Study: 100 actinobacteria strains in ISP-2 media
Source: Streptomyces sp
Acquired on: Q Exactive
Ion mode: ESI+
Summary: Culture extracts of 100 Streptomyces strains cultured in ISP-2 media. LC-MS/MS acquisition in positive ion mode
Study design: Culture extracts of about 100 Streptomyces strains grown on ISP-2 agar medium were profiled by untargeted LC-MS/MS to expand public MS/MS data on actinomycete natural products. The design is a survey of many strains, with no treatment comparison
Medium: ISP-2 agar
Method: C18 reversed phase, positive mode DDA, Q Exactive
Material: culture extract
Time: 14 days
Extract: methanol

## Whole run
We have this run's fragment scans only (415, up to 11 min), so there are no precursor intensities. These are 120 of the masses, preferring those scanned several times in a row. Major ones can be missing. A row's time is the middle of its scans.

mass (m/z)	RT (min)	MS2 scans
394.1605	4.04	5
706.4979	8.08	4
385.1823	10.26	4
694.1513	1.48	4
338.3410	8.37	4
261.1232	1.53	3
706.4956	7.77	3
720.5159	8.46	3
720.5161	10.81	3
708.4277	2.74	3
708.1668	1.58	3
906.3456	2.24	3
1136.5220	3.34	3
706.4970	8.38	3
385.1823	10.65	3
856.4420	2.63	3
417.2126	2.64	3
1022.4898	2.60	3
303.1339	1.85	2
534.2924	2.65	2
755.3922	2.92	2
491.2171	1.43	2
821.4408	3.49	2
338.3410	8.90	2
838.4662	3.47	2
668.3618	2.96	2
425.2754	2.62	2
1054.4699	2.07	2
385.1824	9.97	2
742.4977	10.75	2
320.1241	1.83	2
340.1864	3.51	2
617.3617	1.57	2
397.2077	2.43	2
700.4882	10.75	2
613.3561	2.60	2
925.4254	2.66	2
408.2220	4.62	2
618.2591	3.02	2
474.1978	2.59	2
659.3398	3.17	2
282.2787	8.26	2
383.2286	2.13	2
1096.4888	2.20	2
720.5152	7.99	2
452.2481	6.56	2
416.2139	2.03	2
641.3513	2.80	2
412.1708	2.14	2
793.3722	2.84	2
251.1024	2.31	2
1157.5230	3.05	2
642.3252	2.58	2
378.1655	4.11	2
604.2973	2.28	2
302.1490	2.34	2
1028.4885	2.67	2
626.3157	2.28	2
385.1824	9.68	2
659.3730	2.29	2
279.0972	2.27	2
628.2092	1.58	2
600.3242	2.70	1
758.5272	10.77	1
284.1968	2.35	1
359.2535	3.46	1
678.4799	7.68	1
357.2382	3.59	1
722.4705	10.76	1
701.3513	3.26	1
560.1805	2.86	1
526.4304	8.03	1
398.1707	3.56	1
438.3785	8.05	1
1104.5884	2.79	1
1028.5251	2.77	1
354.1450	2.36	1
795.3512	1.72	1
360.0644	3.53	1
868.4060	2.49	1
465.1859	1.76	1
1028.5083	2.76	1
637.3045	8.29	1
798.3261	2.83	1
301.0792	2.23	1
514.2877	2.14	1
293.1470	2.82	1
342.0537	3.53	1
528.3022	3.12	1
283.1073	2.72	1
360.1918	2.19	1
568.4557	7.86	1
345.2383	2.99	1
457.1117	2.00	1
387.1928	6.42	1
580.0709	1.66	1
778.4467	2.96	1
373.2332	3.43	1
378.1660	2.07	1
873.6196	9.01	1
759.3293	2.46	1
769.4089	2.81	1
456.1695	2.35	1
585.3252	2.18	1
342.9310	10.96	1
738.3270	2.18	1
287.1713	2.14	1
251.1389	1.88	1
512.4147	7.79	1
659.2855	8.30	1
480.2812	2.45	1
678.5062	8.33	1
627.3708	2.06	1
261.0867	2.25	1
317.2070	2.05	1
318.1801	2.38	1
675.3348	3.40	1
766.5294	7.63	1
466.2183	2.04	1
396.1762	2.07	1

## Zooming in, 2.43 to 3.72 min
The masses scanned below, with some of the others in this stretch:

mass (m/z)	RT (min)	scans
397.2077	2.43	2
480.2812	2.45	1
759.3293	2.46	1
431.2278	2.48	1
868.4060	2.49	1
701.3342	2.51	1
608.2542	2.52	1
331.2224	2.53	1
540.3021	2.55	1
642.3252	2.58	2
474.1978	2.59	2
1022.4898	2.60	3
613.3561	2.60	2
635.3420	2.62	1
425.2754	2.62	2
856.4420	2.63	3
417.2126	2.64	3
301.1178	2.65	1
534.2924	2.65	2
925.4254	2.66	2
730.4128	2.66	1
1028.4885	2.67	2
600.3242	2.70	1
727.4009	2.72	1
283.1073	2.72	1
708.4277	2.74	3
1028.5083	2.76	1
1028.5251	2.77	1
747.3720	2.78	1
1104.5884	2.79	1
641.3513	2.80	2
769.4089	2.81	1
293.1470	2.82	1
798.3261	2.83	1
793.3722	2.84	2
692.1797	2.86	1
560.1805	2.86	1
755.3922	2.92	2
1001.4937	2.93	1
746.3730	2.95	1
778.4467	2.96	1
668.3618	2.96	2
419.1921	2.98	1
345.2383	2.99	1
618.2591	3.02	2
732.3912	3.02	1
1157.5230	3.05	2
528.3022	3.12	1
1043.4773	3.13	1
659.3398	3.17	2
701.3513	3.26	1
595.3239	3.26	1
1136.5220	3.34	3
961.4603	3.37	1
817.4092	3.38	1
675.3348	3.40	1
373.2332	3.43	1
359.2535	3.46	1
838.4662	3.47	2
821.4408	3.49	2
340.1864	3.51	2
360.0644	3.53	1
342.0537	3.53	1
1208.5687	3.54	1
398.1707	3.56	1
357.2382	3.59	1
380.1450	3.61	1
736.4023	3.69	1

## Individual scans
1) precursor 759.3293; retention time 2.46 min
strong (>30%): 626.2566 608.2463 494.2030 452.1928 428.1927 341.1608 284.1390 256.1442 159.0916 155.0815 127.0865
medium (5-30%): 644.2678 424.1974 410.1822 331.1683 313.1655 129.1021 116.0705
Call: Level 4: C33H51N4O16+.
Peak formulas, by exact mass:
116.0705 C5H10NO2+
127.0865 C6H11N2O+
155.0815 C7H11N2O2+
159.0916 C10H11N2+
256.1442 C15H18N3O+
284.1390 C16H18N3O2+
331.1683 C23H23O2+
410.1822 C20H28NO8+
424.1974 C21H30NO8+
428.1927 C20H30NO9+
452.1928 C22H30NO9+
494.2030 C24H32NO10+
608.2463 C28H38N3O12+
626.2566 C28H40N3O13+
644.2678 C28H42N3O14+

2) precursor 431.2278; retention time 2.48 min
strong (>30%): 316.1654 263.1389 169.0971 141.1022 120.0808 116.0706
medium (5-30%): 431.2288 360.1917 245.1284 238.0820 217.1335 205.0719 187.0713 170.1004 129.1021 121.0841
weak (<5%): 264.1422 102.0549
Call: C22H31N4O5+; most likely C22H30N4O5 as [M+H]+. No structure assigned. Class: Polypeptides.
Possible structures for C22H30N4O5 [M+H]+ (probability):
CC(N)C(=O)N1CCCC1C(=O)NC(Cc1ccccc1)C(=O)N1CCCC1C(=O)O (in silico) (0.22)
not listed (0.78)
Peak formulas, by exact mass:
102.0549 C4H8NO2+
116.0706 C5H10NO2+
120.0808 C8H10N+
141.1022 C7H13N2O+
169.0971 C8H13N2O2+
187.0713 C7H11N2O4+
205.0719 C9H9N4O2+
217.1335 C13H17N2O+
238.0820 C10H12N3O4+
245.1284 C14H17N2O2+
263.1389 C14H19N2O3+
316.1654 C17H22N3O3+
360.1917 C19H26N3O4+ (C3H5NO lost)
431.2288 precursor

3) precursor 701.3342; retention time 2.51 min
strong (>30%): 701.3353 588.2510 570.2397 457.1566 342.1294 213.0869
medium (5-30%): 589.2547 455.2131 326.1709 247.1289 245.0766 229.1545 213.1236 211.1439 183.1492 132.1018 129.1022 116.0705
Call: Small ions: 116.0705 C5H10NO2+. Formula: undetermined. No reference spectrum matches.

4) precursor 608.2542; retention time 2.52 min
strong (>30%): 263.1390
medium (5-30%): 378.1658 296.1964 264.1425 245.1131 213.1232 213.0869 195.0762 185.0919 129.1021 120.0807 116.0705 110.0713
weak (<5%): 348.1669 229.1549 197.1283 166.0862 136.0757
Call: C27H38N5O11+; most likely C27H37N5O11 as [M+H]+. No structure assigned. Class: Polypeptides.
Possible structures for C27H37N5O11 [M+H]+ (probability):
CC(O)C(NC(=O)C(N)CCC(=O)O)C(=O)NC(CC(=O)O)C(=O)N1CCCC1C(=O)NC(Cc1ccccc1)C(=O)O (in silico) (0.14)
not listed (0.86)
Peak formulas, by exact mass:
110.0713 C5H8N3+
116.0705 C5H10NO2+
120.0807 C8H10N+
166.0862 C9H12NO2+
185.0919 C8H13N2O3+
195.0762 C9H11N2O3+
213.0869 C9H13N2O4+
213.1232 C10H17N2O3+
229.1549 C11H21N2O3+
245.1131 C10H17N2O5+
263.1390 C14H19N2O3+
296.1964 C15H26N3O3+
378.1658 C18H24N3O6+

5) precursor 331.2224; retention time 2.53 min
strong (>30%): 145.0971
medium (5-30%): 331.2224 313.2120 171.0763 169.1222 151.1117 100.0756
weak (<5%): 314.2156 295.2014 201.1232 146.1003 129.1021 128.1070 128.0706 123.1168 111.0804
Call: C16H31N2O5+; most likely C16H30N2O5 as [M+H]+. No structure assigned. Class: Carboxylic acids and derivatives.
Peak formulas, by exact mass:
100.0756 C5H10NO+
123.1168 C9H15+
145.0971 C6H13N2O2+
151.1117 C10H15O+
169.1222 C10H17O2+
171.0763 C7H11N2O3+
201.1232 C9H17N2O3+
313.2120 C16H29N2O4+ (H2O lost)
331.2224 precursor

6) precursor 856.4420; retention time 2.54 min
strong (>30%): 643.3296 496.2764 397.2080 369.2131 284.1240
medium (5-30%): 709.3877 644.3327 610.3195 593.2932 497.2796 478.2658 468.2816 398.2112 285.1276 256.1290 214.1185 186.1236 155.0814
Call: C37H62N9O14+; most likely C37H61N9O14 as [M+H]+. No structure assigned. Class: Carboxylic acids and derivatives.
Possible structures for C37H61N9O14 [M+H]+ (probability):
CCC(C)C(NC(=O)C(CCC(=O)O)NC(=O)CNC(=O)C1CCCN1C(=O)C(NC(=O)C(N)CC(N)=O)C(C)C)C(=O)NC(C(=O)NC(CCC(=O)O)C(=O)O)C(C)C (in silico) (0.07)
CC(C)CC(NC(=O)C(CCC(=O)O)NC(=O)CNC(=O)C1CCCN1C(=O)C(NC(=O)C(N)CC(N)=O)C(C)C)C(=O)NC(C(=O)NC(CCC(=O)O)C(=O)O)C(C)C (in silico) (0.04)
not listed (0.89)
Peak formulas, by exact mass:
155.0814 C7H11N2O2+
186.1236 C8H16N3O2+
214.1185 C9H16N3O3+
256.1290 C11H18N3O4+

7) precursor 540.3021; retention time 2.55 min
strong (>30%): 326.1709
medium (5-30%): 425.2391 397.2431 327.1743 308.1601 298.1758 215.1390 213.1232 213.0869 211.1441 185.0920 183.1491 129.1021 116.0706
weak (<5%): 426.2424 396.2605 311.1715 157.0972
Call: Best ion formula, uncertain: C25H42N5O8+.
Peak formulas, by exact mass:
116.0706 C5H10NO2+
157.0972 C7H13N2O2+
183.1491 C10H19N2O+
185.0920 C8H13N2O3+
211.1441 C11H19N2O2+
213.0869 C9H13N2O4+
213.1232 C10H17N2O3+
215.1390 C10H19N2O3+
298.1758 C14H24N3O4+
308.1601 C15H22N3O4+
326.1709 C15H24N3O5+
397.2431 C19H33N4O5+
425.2391 C20H33N4O6+

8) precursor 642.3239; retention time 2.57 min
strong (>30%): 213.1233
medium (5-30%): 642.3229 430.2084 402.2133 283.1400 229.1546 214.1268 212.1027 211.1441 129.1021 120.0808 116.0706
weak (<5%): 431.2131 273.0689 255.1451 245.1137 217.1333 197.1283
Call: C31H44N7O8+; most likely C31H43N7O8 as [M+H]+. No structure assigned. Class: Polypeptides.
Peak formulas, by exact mass:
116.0706 C5H10NO2+
120.0808 C8H10N+
197.1283 C10H17N2O2+
211.1441 C11H19N2O2+
212.1027 C9H14N3O3+
213.1233 C10H17N2O3+
217.1333 C13H17N2O+
229.1546 C11H21N2O3+
430.2084 C21H28N5O5+
642.3229 precursor

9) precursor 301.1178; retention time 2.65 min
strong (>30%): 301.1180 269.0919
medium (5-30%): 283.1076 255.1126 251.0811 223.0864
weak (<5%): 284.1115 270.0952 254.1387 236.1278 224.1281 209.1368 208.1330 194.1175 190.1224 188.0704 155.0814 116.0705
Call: Composition C16H17N2O4+; not identified further.
Peak formulas, by exact mass:
116.0705 C5H10NO2+
155.0814 C7H11N2O2+
188.0704 C11H10NO2+
223.0864 C14H11N2O+ (C2H6O3 lost)
251.0811 C15H11N2O2+
255.1126 C15H15N2O2+ (CH2O2 lost)
269.0919 C15H13N2O3+ (CH4O lost)
283.1076 C16H15N2O3+ (H2O lost)
301.1180 precursor

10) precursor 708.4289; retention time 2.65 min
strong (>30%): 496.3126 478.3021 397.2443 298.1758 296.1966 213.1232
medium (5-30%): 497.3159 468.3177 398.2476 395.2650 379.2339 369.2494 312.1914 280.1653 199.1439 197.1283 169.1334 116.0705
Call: Likely CC(C)C(NC(=O)C(NC(=O)C1CCCN1C(=O)C(N)C(C)O)C(C)C)C(=O)NC(C(=O)N1CCCC1C(=O)N1CCCC1C(=O)O)C(C)C or a close isomer (C34H57N7O9, [M+H]+).
Peak formulas, by exact mass:
116.0705 C5H10NO2+
169.1334 C9H17N2O+
197.1283 C10H17N2O2+
199.1439 C10H19N2O2+
213.1232 C10H17N2O3+
280.1653 C14H22N3O3+
296.1966 C15H26N3O3+
496.3126 C24H42N5O6+

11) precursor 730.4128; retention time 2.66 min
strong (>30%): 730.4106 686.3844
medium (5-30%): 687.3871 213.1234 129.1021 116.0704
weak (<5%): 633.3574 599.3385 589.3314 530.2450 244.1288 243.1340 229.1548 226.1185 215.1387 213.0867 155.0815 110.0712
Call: Likely CC(C)C(NC(=O)C(NC(=O)C1CCCN1C(=O)C(N)C(C)O)C(C)C)C(=O)NC(C(=O)N1CCCC1C(=O)N1CCCC1C(=O)O)C(C)C or a close isomer (C34H57N7O9, [M+Na]+). Class: Polypeptides. Another ion of the same compound would help confirm this.
Peak formulas, by exact mass:
110.0712 C5H8N3+
116.0704 C5H10NO2+
155.0815 C7H11N2O2+
213.1234 C10H17N2O3+
215.1387 C10H19N2O3+
226.1185 C10H16N3O3+
229.1548 C11H21N2O3+
530.2450 C25H37N3NaO8+
730.4106 precursor

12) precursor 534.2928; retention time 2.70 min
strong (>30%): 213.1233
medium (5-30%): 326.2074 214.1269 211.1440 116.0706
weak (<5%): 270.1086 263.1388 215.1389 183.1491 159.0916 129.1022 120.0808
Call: Best ion formula, uncertain: C26H40N5O7+. Another ion of the same compound would help confirm this.
Peak formulas, by exact mass:
116.0706 C5H10NO2+
183.1491 C10H19N2O+
211.1440 C11H19N2O2+
213.1233 C10H17N2O3+
263.1388 C14H19N2O3+
326.2074 C16H28N3O4+

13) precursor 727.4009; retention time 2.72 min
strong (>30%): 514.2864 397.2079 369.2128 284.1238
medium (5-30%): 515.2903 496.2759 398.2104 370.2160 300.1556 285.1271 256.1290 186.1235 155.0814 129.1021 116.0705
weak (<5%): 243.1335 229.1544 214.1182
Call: C32H55N8O11+; most likely C32H54N8O11 as [M+H]+. No structure assigned. Class: Carboxylic acids and derivatives.
Possible structures for C32H54N8O11 [M+H]+ (probability):
CCC(C)C(NC(=O)C(CCC(=O)O)NC(=O)CNC(=O)C1CCCN1C(=O)C(NC(=O)C(N)CC(N)=O)C(C)C)C(=O)NC(C(=O)O)C(C)C (in silico) (0.08)
CC(C)CC(NC(=O)C(CCC(=O)O)NC(=O)CNC(=O)C1CCCN1C(=O)C(NC(=O)C(N)CC(N)=O)C(C)C)C(=O)NC(C(=O)O)C(C)C (in silico) (0.03)
not listed (0.89)
Peak formulas, by exact mass:
116.0705 C5H10NO2+
155.0814 C7H11N2O2+
186.1235 C8H16N3O2+
214.1182 C9H16N3O3+
229.1544 C11H21N2O3+
243.1335 C11H19N2O4+
256.1290 C11H18N3O4+
284.1238 C12H18N3O5+
514.2864 C23H40N5O8+

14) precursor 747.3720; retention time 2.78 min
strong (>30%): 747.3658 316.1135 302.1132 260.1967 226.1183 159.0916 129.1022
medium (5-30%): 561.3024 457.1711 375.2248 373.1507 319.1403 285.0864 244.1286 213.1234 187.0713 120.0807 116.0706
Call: C34H51N8O11+; most likely C34H50N8O11 as [M+H]+. No structure assigned. A better scan would help confirm this.
Peak formulas, by exact mass:
116.0706 C5H10NO2+
120.0807 C8H10N+
159.0916 C10H11N2+
187.0713 C7H11N2O4+
213.1234 C10H17N2O3+
226.1183 C10H16N3O3+
244.1286 C10H18N3O4+
260.1967 C12H26N3O3+
285.0864 C15H13N2O4+
302.1132 C15H16N3O4+
747.3658 precursor

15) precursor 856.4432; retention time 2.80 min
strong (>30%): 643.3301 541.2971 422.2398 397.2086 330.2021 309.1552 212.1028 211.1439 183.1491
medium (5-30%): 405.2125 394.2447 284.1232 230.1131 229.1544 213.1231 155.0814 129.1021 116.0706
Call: C37H62N9O14+; most likely C37H61N9O14 as [M+H]+. No structure assigned. A better scan would help confirm this.
Peak formulas, by exact mass:
116.0706 C5H10NO2+
155.0814 C7H11N2O2+
183.1491 C10H19N2O+
211.1439 C11H19N2O2+
212.1028 C9H14N3O3+
213.1231 C10H17N2O3+
229.1544 C11H21N2O3+
230.1131 C9H16N3O4+
284.1232 C12H18N3O5+

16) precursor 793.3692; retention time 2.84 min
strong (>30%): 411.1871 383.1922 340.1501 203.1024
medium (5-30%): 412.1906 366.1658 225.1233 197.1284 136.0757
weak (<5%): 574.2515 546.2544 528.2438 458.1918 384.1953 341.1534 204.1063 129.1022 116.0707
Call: C35H53N8O13+; most likely C35H49N7O13 as [M+NH4]+. No structure assigned.
Peak formulas, by exact mass:
136.0757 C8H10NO+
197.1284 C10H17N2O2+
203.1024 C8H15N2O4+
225.1233 C11H17N2O3+

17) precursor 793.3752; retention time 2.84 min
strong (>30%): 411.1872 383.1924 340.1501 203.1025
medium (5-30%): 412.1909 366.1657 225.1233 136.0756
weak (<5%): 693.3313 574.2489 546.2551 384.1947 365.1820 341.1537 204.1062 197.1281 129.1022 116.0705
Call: C35H53N8O13+; most likely C35H49N7O13 as [M+NH4]+. No structure assigned.
Peak formulas, by exact mass:
136.0756 C8H10NO+
197.1281 C10H17N2O2+
203.1025 C8H15N2O4+
225.1233 C11H17N2O3+

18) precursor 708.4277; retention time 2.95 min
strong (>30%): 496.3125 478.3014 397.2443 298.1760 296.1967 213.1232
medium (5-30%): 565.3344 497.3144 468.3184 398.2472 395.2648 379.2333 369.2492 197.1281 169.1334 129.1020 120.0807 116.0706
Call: Likely CC(C)C(NC(=O)C(NC(=O)C1CCCN1C(=O)C(N)C(C)O)C(C)C)C(=O)NC(C(=O)N1CCCC1C(=O)N1CCCC1C(=O)O)C(C)C or a close isomer (C34H57N7O9, [M+H]+).
Peak formulas, by exact mass:
116.0706 C5H10NO2+
120.0807 C8H10N+
169.1334 C9H17N2O+
197.1281 C10H17N2O2+
213.1232 C10H17N2O3+
296.1967 C15H26N3O3+
496.3125 C24H42N5O6+

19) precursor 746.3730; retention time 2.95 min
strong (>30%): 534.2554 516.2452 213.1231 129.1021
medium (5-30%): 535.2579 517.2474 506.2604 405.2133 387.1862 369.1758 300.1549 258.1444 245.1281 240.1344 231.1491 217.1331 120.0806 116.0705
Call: Small ions: 120.0806 C8H10N+, 116.0705 C5H10NO2+. Formula: undetermined. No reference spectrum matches.

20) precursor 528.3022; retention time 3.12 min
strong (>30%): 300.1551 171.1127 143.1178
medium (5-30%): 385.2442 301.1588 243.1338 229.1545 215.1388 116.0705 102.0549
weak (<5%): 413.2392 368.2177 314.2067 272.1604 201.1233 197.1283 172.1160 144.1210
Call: C24H42N5O8+; most likely C24H41N5O8 as [M+H]+. No structure assigned.
Peak formulas, by exact mass:
102.0549 C4H8NO2+
116.0705 C5H10NO2+
143.1178 C7H15N2O+
171.1127 C8H15N2O2+
197.1283 C10H17N2O2+
215.1388 C10H19N2O3+
229.1545 C11H21N2O3+
243.1338 C11H19N2O4+
300.1551 C13H22N3O5+
368.2177 C18H30N3O5+
385.2442 C18H33N4O5+
413.2392 C19H33N4O6+

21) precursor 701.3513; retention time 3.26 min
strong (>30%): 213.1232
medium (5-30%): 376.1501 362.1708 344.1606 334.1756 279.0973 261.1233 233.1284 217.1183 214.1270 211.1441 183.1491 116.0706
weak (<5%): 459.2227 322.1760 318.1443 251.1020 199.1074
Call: Candidate ion formulas, none certain: C40H47F2N4O5+, score 0.58. Top candidate: [M+H]+ of C40H46F2N4O5. If C40H47F2N4O5+: assigned product ions: 217.1183 C9H17N2O4+, 213.1232 C10H17N2O3+, 211.1441 C11H19N2O2+, 183.1491 C10H19N2O+, 116.0706 C5H10NO2+. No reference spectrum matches.

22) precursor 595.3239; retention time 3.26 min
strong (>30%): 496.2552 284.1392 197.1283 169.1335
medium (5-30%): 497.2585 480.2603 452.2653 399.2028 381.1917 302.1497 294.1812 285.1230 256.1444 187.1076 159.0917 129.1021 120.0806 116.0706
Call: Best ion formula, uncertain: C31H43N6O6+.
Peak formulas, by exact mass:
116.0706 C5H10NO2+
120.0806 C8H10N+
159.0917 C10H11N2+
169.1335 C9H17N2O+
187.1076 C8H15N2O3+
197.1283 C10H17N2O2+
256.1444 C15H18N3O+
284.1392 C16H18N3O2+
285.1230 C16H17N2O3+
294.1812 C15H24N3O3+
302.1497 C16H20N3O3+
381.1917 C21H25N4O3+
399.2028 C21H27N4O4+
452.2653 C25H34N5O3+
480.2603 C26H34N5O4+
496.2552 C26H34N5O5+ (C5H9NO lost)

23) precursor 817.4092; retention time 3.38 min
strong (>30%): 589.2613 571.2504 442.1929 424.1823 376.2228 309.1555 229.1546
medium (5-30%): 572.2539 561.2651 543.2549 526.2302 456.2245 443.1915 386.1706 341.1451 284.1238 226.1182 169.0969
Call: Formula: undetermined. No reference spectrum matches.

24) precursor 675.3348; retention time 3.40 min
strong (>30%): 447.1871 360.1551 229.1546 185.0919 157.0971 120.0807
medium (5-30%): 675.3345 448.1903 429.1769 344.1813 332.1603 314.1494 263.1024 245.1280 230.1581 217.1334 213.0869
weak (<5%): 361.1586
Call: Best ion formula, uncertain: C32H47N6O10+.
Peak formulas, by exact mass:
120.0807 C8H10N+
157.0971 C7H13N2O2+
185.0919 C8H13N2O3+
213.0869 C9H13N2O4+
217.1334 C13H17N2O+
229.1546 C11H21N2O3+
245.1280 C14H17N2O2+
263.1024 C13H15N2O4+
314.1494 C17H20N3O3+
332.1603 C17H22N3O4+
344.1813 C15H26N3O6+
360.1551 C18H22N3O5+
447.1871 C21H27N4O7+
675.3345 precursor

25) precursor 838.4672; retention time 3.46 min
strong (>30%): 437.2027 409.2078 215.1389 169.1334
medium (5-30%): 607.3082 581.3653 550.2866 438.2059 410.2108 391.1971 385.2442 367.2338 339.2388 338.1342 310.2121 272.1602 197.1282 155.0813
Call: Best ion formula, uncertain: C38H64N9O12+. Another ion of the same compound would help confirm this.
Peak formulas, by exact mass:
155.0813 C7H11N2O2+
169.1334 C9H17N2O+
197.1282 C10H17N2O2+
215.1389 C10H19N2O3+
272.1602 C12H22N3O4+
310.2121 C16H28N3O3+

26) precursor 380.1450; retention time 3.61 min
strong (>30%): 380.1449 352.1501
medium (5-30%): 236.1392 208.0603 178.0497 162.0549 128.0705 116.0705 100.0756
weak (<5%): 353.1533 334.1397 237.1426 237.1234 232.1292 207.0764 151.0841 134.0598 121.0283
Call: C17H22N3O7+; most likely C17H21N3O7 as [M+H]+. No structure assigned.
Possible structures for C17H21N3O7 [M+H]+ (probability):
O=CN(O)CCCCC(NC(=O)C1COC(c2ccccc2O)=N1)C(=O)O (in silico) (0.10)
not listed (0.90)
Peak formulas, by exact mass:
100.0756 C5H10NO+
116.0705 C5H10NO2+
121.0283 C7H5O2+
128.0705 C6H10NO2+
134.0598 C8H8NO+
162.0549 C9H8NO2+
178.0497 C9H8NO3+
207.0764 C10H11N2O3+
208.0603 C10H10NO4+
232.1292 C9H18N3O4+
236.1392 C12H18N3O2+
237.1234 C12H17N2O3+
334.1397 C16H20N3O5+ (CH2O2 lost)
352.1501 C16H22N3O6+ (CO lost)
380.1449 precursor

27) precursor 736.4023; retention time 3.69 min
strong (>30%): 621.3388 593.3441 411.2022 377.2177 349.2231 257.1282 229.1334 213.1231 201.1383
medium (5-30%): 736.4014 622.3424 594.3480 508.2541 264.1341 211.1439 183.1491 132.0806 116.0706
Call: C38H54N7O8+; most likely C38H53N7O8 as [M+H]+. No structure assigned.
Peak formulas, by exact mass:
116.0706 C5H10NO2+
132.0806 C9H10N+
183.1491 C10H19N2O+
201.1383 C13H17N2+
211.1439 C11H19N2O2+
213.1231 C10H17N2O3+
229.1334 C14H17N2O+
257.1282 C15H17N2O2+
264.1341 C13H18N3O3+
736.4014 precursor

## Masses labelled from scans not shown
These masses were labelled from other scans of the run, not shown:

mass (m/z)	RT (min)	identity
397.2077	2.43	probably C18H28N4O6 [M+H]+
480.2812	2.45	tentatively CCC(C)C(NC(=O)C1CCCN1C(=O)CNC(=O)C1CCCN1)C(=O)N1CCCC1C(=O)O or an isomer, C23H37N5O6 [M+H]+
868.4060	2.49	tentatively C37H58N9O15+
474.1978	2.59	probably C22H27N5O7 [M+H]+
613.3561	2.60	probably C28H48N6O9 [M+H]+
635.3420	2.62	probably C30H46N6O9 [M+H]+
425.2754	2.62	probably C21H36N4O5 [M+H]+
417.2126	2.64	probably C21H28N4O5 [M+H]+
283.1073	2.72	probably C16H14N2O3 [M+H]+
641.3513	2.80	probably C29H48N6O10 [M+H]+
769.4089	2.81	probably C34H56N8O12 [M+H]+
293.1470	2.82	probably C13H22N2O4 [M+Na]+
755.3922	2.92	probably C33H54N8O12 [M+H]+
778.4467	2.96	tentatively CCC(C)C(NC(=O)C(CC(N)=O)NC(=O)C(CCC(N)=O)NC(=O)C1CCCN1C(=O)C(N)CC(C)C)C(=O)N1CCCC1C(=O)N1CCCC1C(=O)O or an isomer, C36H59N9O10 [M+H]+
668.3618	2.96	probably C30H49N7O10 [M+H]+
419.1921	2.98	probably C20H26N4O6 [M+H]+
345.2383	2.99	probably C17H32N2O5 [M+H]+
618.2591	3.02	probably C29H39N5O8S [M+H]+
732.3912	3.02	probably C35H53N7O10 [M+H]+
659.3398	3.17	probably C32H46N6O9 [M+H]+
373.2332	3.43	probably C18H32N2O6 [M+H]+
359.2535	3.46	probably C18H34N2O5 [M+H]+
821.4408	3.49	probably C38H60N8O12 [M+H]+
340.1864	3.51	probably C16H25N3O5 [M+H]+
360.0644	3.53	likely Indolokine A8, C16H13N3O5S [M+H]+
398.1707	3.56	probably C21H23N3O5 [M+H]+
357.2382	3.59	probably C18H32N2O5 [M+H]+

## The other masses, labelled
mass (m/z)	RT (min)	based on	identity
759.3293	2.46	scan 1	C33H51N4O16+
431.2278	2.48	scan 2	probably C22H30N4O5 [M+H]+
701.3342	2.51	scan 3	not assigned
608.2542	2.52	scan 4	probably C27H37N5O11 [M+H]+
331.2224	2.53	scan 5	probably C16H30N2O5 [M+H]+
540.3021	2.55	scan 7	tentatively C25H42N5O8+
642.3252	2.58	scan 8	probably C31H43N7O8 [M+H]+
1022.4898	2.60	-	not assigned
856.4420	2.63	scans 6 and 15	probably C37H61N9O14 [M+H]+
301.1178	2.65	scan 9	C16H17N2O4+
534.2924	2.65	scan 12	tentatively C26H40N5O7+
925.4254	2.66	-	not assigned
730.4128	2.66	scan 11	likely CC(C)C(NC(=O)C(NC(=O)C1CCCN1C(=O)C(N)C(C)O)C(C)C)C(=O)NC(C(=O)N1CCCC1C(=O)N1CCCC1C(=O)O)C(C)C or an isomer, C34H57N7O9 [M+Na]+
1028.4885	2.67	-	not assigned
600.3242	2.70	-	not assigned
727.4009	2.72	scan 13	probably C32H54N8O11 [M+H]+
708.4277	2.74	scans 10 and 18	likely CC(C)C(NC(=O)C(NC(=O)C1CCCN1C(=O)C(N)C(C)O)C(C)C)C(=O)NC(C(=O)N1CCCC1C(=O)N1CCCC1C(=O)O)C(C)C or an isomer, C34H57N7O9 [M+H]+
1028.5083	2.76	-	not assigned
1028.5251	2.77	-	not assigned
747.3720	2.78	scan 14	probably C34H50N8O11 [M+H]+
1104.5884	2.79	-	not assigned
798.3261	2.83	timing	probably [M+Na]+ of the molecule that gives 793.3722 (C35H49N7O13)
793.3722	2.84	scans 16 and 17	probably C35H49N7O13 [M+NH4]+
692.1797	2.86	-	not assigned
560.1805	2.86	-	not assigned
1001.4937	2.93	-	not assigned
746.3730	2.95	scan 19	not assigned
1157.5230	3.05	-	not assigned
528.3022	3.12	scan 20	probably C24H41N5O8 [M+H]+
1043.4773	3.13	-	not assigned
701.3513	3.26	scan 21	not assigned
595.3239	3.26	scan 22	tentatively C31H43N6O6+
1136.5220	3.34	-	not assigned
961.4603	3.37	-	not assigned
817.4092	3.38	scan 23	not assigned
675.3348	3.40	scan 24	tentatively C32H47N6O10+
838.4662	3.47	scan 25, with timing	probably [M+NH4]+ of the molecule that gives 821.4408 (C38H60N8O12)
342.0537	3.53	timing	probably [M+H-H2O]+ of the molecule that gives 360.0644 (likely Indolokine A8)
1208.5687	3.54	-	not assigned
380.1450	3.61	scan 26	probably C17H21N3O7 [M+H]+
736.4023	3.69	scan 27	probably C38H53N7O8 [M+H]+

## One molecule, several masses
- At 2.84 min, 2 masses probably come from one molecule, C35H49N7O13: 793.3722 [M+NH4]+ and 798.3261 [M+Na]+.
- At 3.49 min, 2 masses probably come from one molecule, C38H60N8O12: 821.4408 [M+H]+ and 838.4662 [M+NH4]+.
- At 3.53 min, 2 masses probably come from one molecule, likely Indolokine A8 (C16H13N3O5S): 360.0644 [M+H]+ and 342.0537 [M+H-H2O]+.